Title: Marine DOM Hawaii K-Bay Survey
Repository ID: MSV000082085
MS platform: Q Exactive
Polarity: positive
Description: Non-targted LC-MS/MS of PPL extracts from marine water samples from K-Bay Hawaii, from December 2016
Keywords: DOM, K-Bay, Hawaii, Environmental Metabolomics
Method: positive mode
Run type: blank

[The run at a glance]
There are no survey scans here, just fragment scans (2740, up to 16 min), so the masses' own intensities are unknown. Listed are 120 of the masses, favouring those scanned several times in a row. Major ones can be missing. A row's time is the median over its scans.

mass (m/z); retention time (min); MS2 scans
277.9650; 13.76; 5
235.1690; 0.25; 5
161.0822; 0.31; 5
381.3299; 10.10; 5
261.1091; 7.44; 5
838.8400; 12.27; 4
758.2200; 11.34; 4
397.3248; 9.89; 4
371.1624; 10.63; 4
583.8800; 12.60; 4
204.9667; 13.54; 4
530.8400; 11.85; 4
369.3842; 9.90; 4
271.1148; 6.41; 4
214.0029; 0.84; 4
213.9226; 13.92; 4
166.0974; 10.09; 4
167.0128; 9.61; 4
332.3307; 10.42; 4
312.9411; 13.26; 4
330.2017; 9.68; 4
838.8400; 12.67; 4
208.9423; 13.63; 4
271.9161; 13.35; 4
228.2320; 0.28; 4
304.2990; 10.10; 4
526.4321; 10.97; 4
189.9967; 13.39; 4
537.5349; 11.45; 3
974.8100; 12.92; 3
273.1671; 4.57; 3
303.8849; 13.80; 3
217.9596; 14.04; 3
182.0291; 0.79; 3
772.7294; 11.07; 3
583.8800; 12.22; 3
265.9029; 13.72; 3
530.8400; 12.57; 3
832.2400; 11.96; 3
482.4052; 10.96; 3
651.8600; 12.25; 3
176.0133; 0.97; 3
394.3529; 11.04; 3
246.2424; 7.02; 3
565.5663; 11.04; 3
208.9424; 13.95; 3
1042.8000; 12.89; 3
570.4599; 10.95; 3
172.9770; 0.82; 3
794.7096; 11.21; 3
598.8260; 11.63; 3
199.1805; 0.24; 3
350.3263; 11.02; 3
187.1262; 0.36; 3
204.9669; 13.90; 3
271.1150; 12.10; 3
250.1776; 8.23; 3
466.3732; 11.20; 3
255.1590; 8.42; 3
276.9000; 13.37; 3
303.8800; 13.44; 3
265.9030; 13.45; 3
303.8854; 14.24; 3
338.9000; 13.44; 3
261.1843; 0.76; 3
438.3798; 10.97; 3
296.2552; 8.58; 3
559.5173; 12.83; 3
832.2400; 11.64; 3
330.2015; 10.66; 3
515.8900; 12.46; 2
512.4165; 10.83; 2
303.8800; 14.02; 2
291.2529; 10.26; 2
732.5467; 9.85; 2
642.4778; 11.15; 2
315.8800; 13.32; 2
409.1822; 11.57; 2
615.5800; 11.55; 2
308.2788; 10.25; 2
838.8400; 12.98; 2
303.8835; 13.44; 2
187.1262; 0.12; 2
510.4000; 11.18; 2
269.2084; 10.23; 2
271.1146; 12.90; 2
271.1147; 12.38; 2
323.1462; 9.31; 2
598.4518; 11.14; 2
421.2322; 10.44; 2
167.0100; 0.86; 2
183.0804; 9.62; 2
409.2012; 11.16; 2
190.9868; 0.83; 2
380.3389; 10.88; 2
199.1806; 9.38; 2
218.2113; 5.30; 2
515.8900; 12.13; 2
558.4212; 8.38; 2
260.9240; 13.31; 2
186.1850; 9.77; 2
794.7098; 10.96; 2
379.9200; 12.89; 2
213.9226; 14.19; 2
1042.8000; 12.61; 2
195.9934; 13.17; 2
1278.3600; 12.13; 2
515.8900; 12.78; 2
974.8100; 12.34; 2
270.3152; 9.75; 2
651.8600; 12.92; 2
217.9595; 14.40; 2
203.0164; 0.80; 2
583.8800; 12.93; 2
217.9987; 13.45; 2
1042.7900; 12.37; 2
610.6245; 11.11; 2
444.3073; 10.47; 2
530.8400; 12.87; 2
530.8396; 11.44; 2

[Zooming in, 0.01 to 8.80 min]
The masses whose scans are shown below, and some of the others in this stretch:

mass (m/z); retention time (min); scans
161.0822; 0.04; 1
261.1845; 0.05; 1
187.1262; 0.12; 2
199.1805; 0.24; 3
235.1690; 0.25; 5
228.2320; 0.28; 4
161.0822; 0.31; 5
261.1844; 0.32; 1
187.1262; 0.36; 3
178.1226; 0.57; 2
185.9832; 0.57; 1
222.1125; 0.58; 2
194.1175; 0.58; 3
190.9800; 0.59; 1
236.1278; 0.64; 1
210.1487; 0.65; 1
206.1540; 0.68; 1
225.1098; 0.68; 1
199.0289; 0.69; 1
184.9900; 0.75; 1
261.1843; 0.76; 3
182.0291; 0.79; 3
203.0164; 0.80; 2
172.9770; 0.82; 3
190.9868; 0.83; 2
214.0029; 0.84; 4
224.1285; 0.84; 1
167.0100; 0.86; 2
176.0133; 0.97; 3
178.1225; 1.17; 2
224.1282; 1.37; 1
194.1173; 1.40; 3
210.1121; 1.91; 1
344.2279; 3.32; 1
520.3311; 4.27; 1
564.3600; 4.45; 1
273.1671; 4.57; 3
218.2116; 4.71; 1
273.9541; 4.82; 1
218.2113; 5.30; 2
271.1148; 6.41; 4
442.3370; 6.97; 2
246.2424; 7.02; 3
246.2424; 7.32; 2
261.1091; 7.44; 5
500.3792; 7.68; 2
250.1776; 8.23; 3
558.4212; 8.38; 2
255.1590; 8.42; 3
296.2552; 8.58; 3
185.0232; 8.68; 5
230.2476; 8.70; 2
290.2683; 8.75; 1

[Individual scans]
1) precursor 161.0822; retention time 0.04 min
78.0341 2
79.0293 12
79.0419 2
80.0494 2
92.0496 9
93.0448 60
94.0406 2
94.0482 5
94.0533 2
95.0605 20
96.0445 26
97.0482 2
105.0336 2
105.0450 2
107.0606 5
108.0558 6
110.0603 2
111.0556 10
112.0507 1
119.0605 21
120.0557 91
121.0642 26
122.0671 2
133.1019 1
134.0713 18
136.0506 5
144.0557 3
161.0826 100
The ion is C8H9N4+. Estimated probability 0.97.
Assigned peaks: 79.0293 C4H3N2+ loss of C4H6N2; 92.0496 C6H6N+ loss of C2H3N3; 93.0448 C5H5N2+ loss of C3H4N2; 95.0605 C5H7N2+ loss of C3H2N2; 107.0606 C6H7N2+ loss of C2H2N2; 108.0558 C5H6N3+ loss of C3H3N; 119.0605 C7H7N2+ loss of CH2N2; 120.0557 C6H6N3+ loss of C2H3N; 121.0642 C6H7N3+•; 134.0713 C7H8N3+ loss of HCN; 161.0826 C8H9N4+ (precursor)

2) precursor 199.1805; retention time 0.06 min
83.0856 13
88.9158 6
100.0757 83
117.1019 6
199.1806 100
Ion C11H23N2O+, likely [M+H]+ of C11H22N2O; structure open. Estimated probability 0.94.
Possible structures for C11H22N2O [M+H]+ (probability): 0.12 3-cyclohexyl-1,1-diethylurea, CCN(CC)C(=O)NC1CCCCC1; 0.11 O=CNCCCCNC1CCCCC1 (in silico); 0.04 N-[3-(cyclohexylamino)propyl]acetamide, CC(=O)NCCCNC1CCCCC1 (in silico); 0.73 other
Assigned peaks: 83.0856 C6H11+ loss of C5H12N2O; 100.0757 C5H10NO+ loss of C6H13N; 117.1019 C5H13N2O+ loss of C6H10; 199.1806 C11H23N2O+ (precursor)

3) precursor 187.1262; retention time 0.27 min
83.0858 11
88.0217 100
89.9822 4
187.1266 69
Ion C9H19N2S+, likely [M+H]+ of C9H18N2S; structure open. Estimated probability 0.92.
Assigned peaks: 83.0858 C6H11+ loss of C3H8N2S; 88.0217 C3H6NS+ loss of C6H13N; 187.1266 C9H19N2S+ (precursor)

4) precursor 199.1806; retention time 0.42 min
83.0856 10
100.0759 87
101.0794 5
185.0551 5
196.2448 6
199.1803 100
Ion C11H23N2O+, likely [M+H]+ of C11H22N2O; structure open. Estimated probability 0.93.
Assigned peaks: 83.0856 C6H11+ loss of C5H12N2O; 100.0759 C5H10NO+ loss of C6H13N; 199.1803 C11H23N2O+ (precursor)

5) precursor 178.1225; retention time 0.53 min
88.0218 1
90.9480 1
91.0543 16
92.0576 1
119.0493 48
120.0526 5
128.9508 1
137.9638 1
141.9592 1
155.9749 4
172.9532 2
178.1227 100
The ion is C11H16NO+. Estimated probability 1.00.
Assigned peaks: 91.0543 C7H7+ loss of C4H9NO; 119.0493 C8H7O+ loss of C3H9N; 178.1227 C11H16NO+ (precursor)

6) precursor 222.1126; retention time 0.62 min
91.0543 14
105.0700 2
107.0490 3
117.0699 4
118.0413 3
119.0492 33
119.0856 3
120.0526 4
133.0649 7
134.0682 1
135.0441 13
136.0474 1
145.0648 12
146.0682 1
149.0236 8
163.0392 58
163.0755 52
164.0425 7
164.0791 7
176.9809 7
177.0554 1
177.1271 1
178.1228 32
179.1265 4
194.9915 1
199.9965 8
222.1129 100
The ion is C12H16NO3+. Estimated probability 0.98.
Assigned peaks: 91.0543 C7H7+ loss of C5H9NO3; 107.0490 C7H7O+ loss of C5H9NO2; 117.0699 C9H9+ loss of C3H7NO3; 119.0492 C8H7O+ loss of C4H9NO2; 119.0856 C9H11+ loss of C3H5NO3; 133.0649 C9H9O+ loss of C3H7NO2; 135.0441 C8H7O2+ loss of C4H9NO; 145.0648 C10H9O+ loss of C2H7NO2; 149.0236 C8H5O3+ loss of C4H11N; 163.0392 C9H7O3+ loss of C3H9N; 163.0755 C10H11O2+ loss of C2H5NO; 178.1228 C11H16NO+ loss of CO2; 222.1129 C12H16NO3+ (precursor)

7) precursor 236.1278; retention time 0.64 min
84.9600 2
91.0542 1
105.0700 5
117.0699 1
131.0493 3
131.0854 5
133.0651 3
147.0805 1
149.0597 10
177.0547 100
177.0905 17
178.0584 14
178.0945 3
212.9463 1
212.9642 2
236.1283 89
The ion is C13H18NO3+. Estimated probability 1.00.
Assigned peaks: 105.0700 C8H9+ loss of C5H9NO3; 131.0854 C10H11+ loss of C3H7NO3; 149.0597 C9H9O2+ loss of C4H9NO; 177.0547 C10H9O3+ loss of C3H9N; 177.0905 C11H13O2+ loss of C2H5NO; 236.1283 C13H18NO3+ (precursor)

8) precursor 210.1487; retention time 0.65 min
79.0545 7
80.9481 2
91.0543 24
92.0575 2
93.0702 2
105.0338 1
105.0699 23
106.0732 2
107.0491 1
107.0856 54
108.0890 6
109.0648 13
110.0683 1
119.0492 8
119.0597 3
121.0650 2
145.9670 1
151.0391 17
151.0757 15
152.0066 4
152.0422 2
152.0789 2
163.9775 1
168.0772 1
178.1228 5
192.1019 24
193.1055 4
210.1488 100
The ion is C12H20NO2+. Estimated probability 1.00.
Assigned peaks: 79.0545 C6H7+ loss of C6H13NO2; 91.0543 C7H7+ loss of C5H13NO2; 105.0699 C8H9+ loss of C4H11NO2; 107.0856 C8H11+ loss of C4H9NO2; 109.0648 C7H9O+ loss of C5H11NO; 151.0757 C9H11O2+ loss of C3H9N; 178.1228 C11H16NO+ loss of CH4O; 210.1488 C12H20NO2+ (precursor)

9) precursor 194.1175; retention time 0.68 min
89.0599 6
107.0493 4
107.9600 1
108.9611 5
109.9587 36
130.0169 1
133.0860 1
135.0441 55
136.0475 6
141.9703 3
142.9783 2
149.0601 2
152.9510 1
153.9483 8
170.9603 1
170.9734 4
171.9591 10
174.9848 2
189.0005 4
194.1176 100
The ion is C11H16NO2+. Estimated probability 1.00.
Assigned peaks: 107.0493 C7H7O+ loss of C4H9NO; 135.0441 C8H7O2+ loss of C3H9N; 194.1176 C11H16NO2+ (precursor)

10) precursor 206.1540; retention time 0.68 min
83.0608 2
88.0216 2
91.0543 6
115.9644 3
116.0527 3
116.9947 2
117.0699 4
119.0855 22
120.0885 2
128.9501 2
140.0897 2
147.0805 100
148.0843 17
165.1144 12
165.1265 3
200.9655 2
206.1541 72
The ion is C13H20NO+. Estimated probability 1.00.
Possible structures (probability): 0.13 CC(=O)c1ccc(CC[N+](C)(C)C)cc1 as [M]+ (in silico); 0.13 CCCNC1CCc2c(O)cccc2C1 as [M+H]+; 0.74 other
Assigned peaks: 91.0543 C7H7+ loss of C6H13NO; 119.0855 C9H11+ loss of C4H9NO; 147.0805 C10H11O+ loss of C3H9N; 165.1144 C10H15NO+•; 206.1541 C13H20NO+ (precursor)

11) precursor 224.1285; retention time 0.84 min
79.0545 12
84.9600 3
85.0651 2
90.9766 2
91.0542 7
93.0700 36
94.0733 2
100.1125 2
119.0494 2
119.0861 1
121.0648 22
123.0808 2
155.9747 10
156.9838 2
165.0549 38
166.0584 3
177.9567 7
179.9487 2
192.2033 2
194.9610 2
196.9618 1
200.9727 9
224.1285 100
The ion is C12H18NO3+. Estimated probability 1.00.
Assigned peaks: 79.0545 C6H7+ loss of C6H11NO3; 85.0651 C5H9O+ loss of C7H9NO2; 91.0542 C7H7+ loss of C5H11NO3; 93.0700 C7H9+ loss of C5H9NO3; 100.1125 C6H14N+ loss of C6H4O3; 119.0494 C8H7O+ loss of C4H11NO2; 121.0648 C8H9O+ loss of C4H9NO2; 123.0808 C8H11O+ loss of C4H7NO2; 165.0549 C9H9O3+ loss of C3H9N; 224.1285 C12H18NO3+ (precursor)

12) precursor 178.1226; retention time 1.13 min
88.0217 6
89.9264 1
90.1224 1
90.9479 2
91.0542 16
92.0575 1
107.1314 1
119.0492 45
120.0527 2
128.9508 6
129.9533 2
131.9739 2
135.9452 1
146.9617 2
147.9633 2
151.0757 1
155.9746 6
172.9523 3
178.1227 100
The ion is C11H16NO+. Estimated probability 1.00.
Assigned peaks: 91.0542 C7H7+ loss of C4H9NO; 119.0492 C8H7O+ loss of C3H9N; 178.1227 C11H16NO+ (precursor)

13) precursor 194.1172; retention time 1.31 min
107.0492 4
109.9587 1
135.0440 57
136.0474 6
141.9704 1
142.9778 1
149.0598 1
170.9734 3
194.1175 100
The ion is C11H16NO2+. Estimated probability 0.99.
Assigned peaks: 107.0492 C7H7O+ loss of C4H9NO; 135.0440 C8H7O2+ loss of C3H9N; 194.1175 C11H16NO2+ (precursor)

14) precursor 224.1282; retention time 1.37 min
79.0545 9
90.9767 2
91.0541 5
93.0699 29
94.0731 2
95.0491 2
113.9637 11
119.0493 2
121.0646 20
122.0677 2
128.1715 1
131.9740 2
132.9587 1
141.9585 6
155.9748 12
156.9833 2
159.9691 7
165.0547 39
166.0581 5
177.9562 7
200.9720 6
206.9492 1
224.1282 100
The ion is C12H18NO3+. Estimated probability 1.00.
Assigned peaks: 79.0545 C6H7+ loss of C6H11NO3; 91.0541 C7H7+ loss of C5H11NO3; 93.0699 C7H9+ loss of C5H9NO3; 95.0491 C6H7O+ loss of C6H11NO2; 119.0493 C8H7O+ loss of C4H11NO2; 121.0646 C8H9O+ loss of C4H9NO2; 165.0547 C9H9O3+ loss of C3H9N; 224.1282 C12H18NO3+ (precursor)

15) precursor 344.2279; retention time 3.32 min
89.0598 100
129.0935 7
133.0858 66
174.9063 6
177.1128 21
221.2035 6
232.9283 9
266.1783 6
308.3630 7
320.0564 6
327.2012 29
[M+NH4]+ of C14H30O8: heptaethylene glycol, OCCOCCOCCOCCOCCOCCOCCO. Estimated probability 0.93.
Possible structures for C14H30O8 [M+NH4]+ (probability): 0.93 heptaethylene glycol, OCCOCCOCCOCCOCCOCCOCCO; 0.07 other
Assigned peaks: 89.0598 C4H9O2+ from *CCOCCO; 133.0858 C6H13O3+ from *CCOCCOCCO; 177.1128 C8H17O4+ from *CCOCCOCCOCCO; 327.2012 C14H31O8+ loss of NH3

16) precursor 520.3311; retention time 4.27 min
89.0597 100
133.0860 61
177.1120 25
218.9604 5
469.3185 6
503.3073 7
[M+NH4]+ of C22H46O12: undecaethylene glycol, OCCOCCOCCOCCOCCOCCOCCOCCOCCOCCOCCO. Estimated probability 0.95. Class: Organooxygen compounds.
Possible structures for C22H46O12 [M+NH4]+ (probability): 0.95 undecaethylene glycol, OCCOCCOCCOCCOCCOCCOCCOCCOCCOCCOCCO; 0.05 other
Assigned peaks: 89.0597 C4H9O2+ from *CCOCCO; 133.0860 C6H13O3+ from *CCOCCOCCO; 177.1120 C8H17O4+ from *CCOCCOCCOCCO; 503.3073 C22H47O12+ loss of NH3

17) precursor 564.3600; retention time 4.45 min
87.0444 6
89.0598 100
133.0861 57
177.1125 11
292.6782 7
[M+NH4]+ of C24H50O13: dodecaethylene glycol, OCCOCCOCCOCCOCCOCCOCCOCCOCCOCCOCCOCCO. Estimated probability 0.97.
Possible structures for C24H50O13 [M+NH4]+ (probability): 0.97 dodecaethylene glycol, OCCOCCOCCOCCOCCOCCOCCOCCOCCOCCOCCOCCO; 0.03 other
Assigned peaks: 87.0444 C4H7O2+; 89.0598 C4H9O2+ from *CCOCCO; 133.0861 C6H13O3+ from *CCOCCOCCO; 177.1125 C8H17O4+ from *CCOCCOCCOCCO

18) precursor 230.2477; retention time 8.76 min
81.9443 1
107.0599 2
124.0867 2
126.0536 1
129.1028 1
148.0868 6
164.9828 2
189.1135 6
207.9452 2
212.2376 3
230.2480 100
Ion formula probably C14H32NO+.

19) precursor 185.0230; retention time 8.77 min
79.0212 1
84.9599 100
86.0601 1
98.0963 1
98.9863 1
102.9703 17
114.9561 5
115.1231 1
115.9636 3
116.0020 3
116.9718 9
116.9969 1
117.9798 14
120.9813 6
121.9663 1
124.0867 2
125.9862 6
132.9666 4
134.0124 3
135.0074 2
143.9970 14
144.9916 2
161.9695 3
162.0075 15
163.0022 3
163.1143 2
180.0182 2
Probably not a sample metabolite as such: calcium adduct ion, CaC5H9N2O3+. Estimated probability 0.93.

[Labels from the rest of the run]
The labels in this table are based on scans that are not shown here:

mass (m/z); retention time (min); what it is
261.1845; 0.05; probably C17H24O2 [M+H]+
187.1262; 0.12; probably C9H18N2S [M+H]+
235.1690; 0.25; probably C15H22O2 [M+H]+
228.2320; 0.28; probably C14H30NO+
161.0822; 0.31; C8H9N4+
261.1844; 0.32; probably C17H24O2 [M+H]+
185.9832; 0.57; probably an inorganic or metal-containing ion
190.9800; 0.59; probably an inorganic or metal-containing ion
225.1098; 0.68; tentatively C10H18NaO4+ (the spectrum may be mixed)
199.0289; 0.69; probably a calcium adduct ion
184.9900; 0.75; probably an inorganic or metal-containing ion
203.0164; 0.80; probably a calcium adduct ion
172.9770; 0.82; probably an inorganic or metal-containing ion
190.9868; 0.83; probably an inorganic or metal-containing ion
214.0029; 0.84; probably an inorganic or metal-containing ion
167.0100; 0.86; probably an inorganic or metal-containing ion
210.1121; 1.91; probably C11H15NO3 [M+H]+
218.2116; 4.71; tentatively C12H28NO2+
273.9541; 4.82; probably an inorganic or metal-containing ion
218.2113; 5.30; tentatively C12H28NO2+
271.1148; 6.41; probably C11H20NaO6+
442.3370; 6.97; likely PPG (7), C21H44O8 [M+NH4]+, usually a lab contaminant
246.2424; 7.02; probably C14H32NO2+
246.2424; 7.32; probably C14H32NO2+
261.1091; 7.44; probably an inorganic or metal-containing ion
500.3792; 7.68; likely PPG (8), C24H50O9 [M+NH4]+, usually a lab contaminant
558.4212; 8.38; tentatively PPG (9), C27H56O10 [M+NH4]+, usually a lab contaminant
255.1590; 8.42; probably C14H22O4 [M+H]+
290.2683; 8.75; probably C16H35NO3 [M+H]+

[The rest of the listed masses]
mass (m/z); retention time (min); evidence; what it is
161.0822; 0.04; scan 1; C8H9N4+
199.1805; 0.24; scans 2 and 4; probably C11H22N2O [M+H]+
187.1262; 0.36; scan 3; probably C9H18N2S [M+H]+
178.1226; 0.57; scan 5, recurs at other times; C11H16NO+ (perhaps background, or a peak's tail)
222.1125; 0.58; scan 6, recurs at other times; C12H16NO3+ (perhaps background, or a peak's tail)
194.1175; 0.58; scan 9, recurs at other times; C11H16NO2+ (perhaps background, or a peak's tail)
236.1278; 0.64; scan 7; C13H18NO3+
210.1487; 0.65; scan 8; C12H20NO2+
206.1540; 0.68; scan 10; C13H20NO+
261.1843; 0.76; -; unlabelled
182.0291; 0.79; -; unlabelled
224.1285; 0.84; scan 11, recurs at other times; C12H18NO3+ (perhaps background, or a peak's tail)
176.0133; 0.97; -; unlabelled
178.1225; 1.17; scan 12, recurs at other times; C11H16NO+ (perhaps background, or a peak's tail)
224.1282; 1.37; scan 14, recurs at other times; C12H18NO3+ (perhaps background, or a peak's tail)
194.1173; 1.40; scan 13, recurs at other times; C11H16NO2+ (perhaps background, or a peak's tail)
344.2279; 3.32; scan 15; heptaethylene glycol, C14H30O8 [M+NH4]+, usually a lab contaminant
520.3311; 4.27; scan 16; undecaethylene glycol, C22H46O12 [M+NH4]+, usually a lab contaminant
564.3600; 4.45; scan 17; dodecaethylene glycol, C24H50O13 [M+NH4]+, usually a lab contaminant
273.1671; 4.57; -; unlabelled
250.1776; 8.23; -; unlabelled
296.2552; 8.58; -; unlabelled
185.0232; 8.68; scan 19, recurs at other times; probably a calcium adduct ion (perhaps background, or a peak's tail)
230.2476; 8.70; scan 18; tentatively C14H32NO+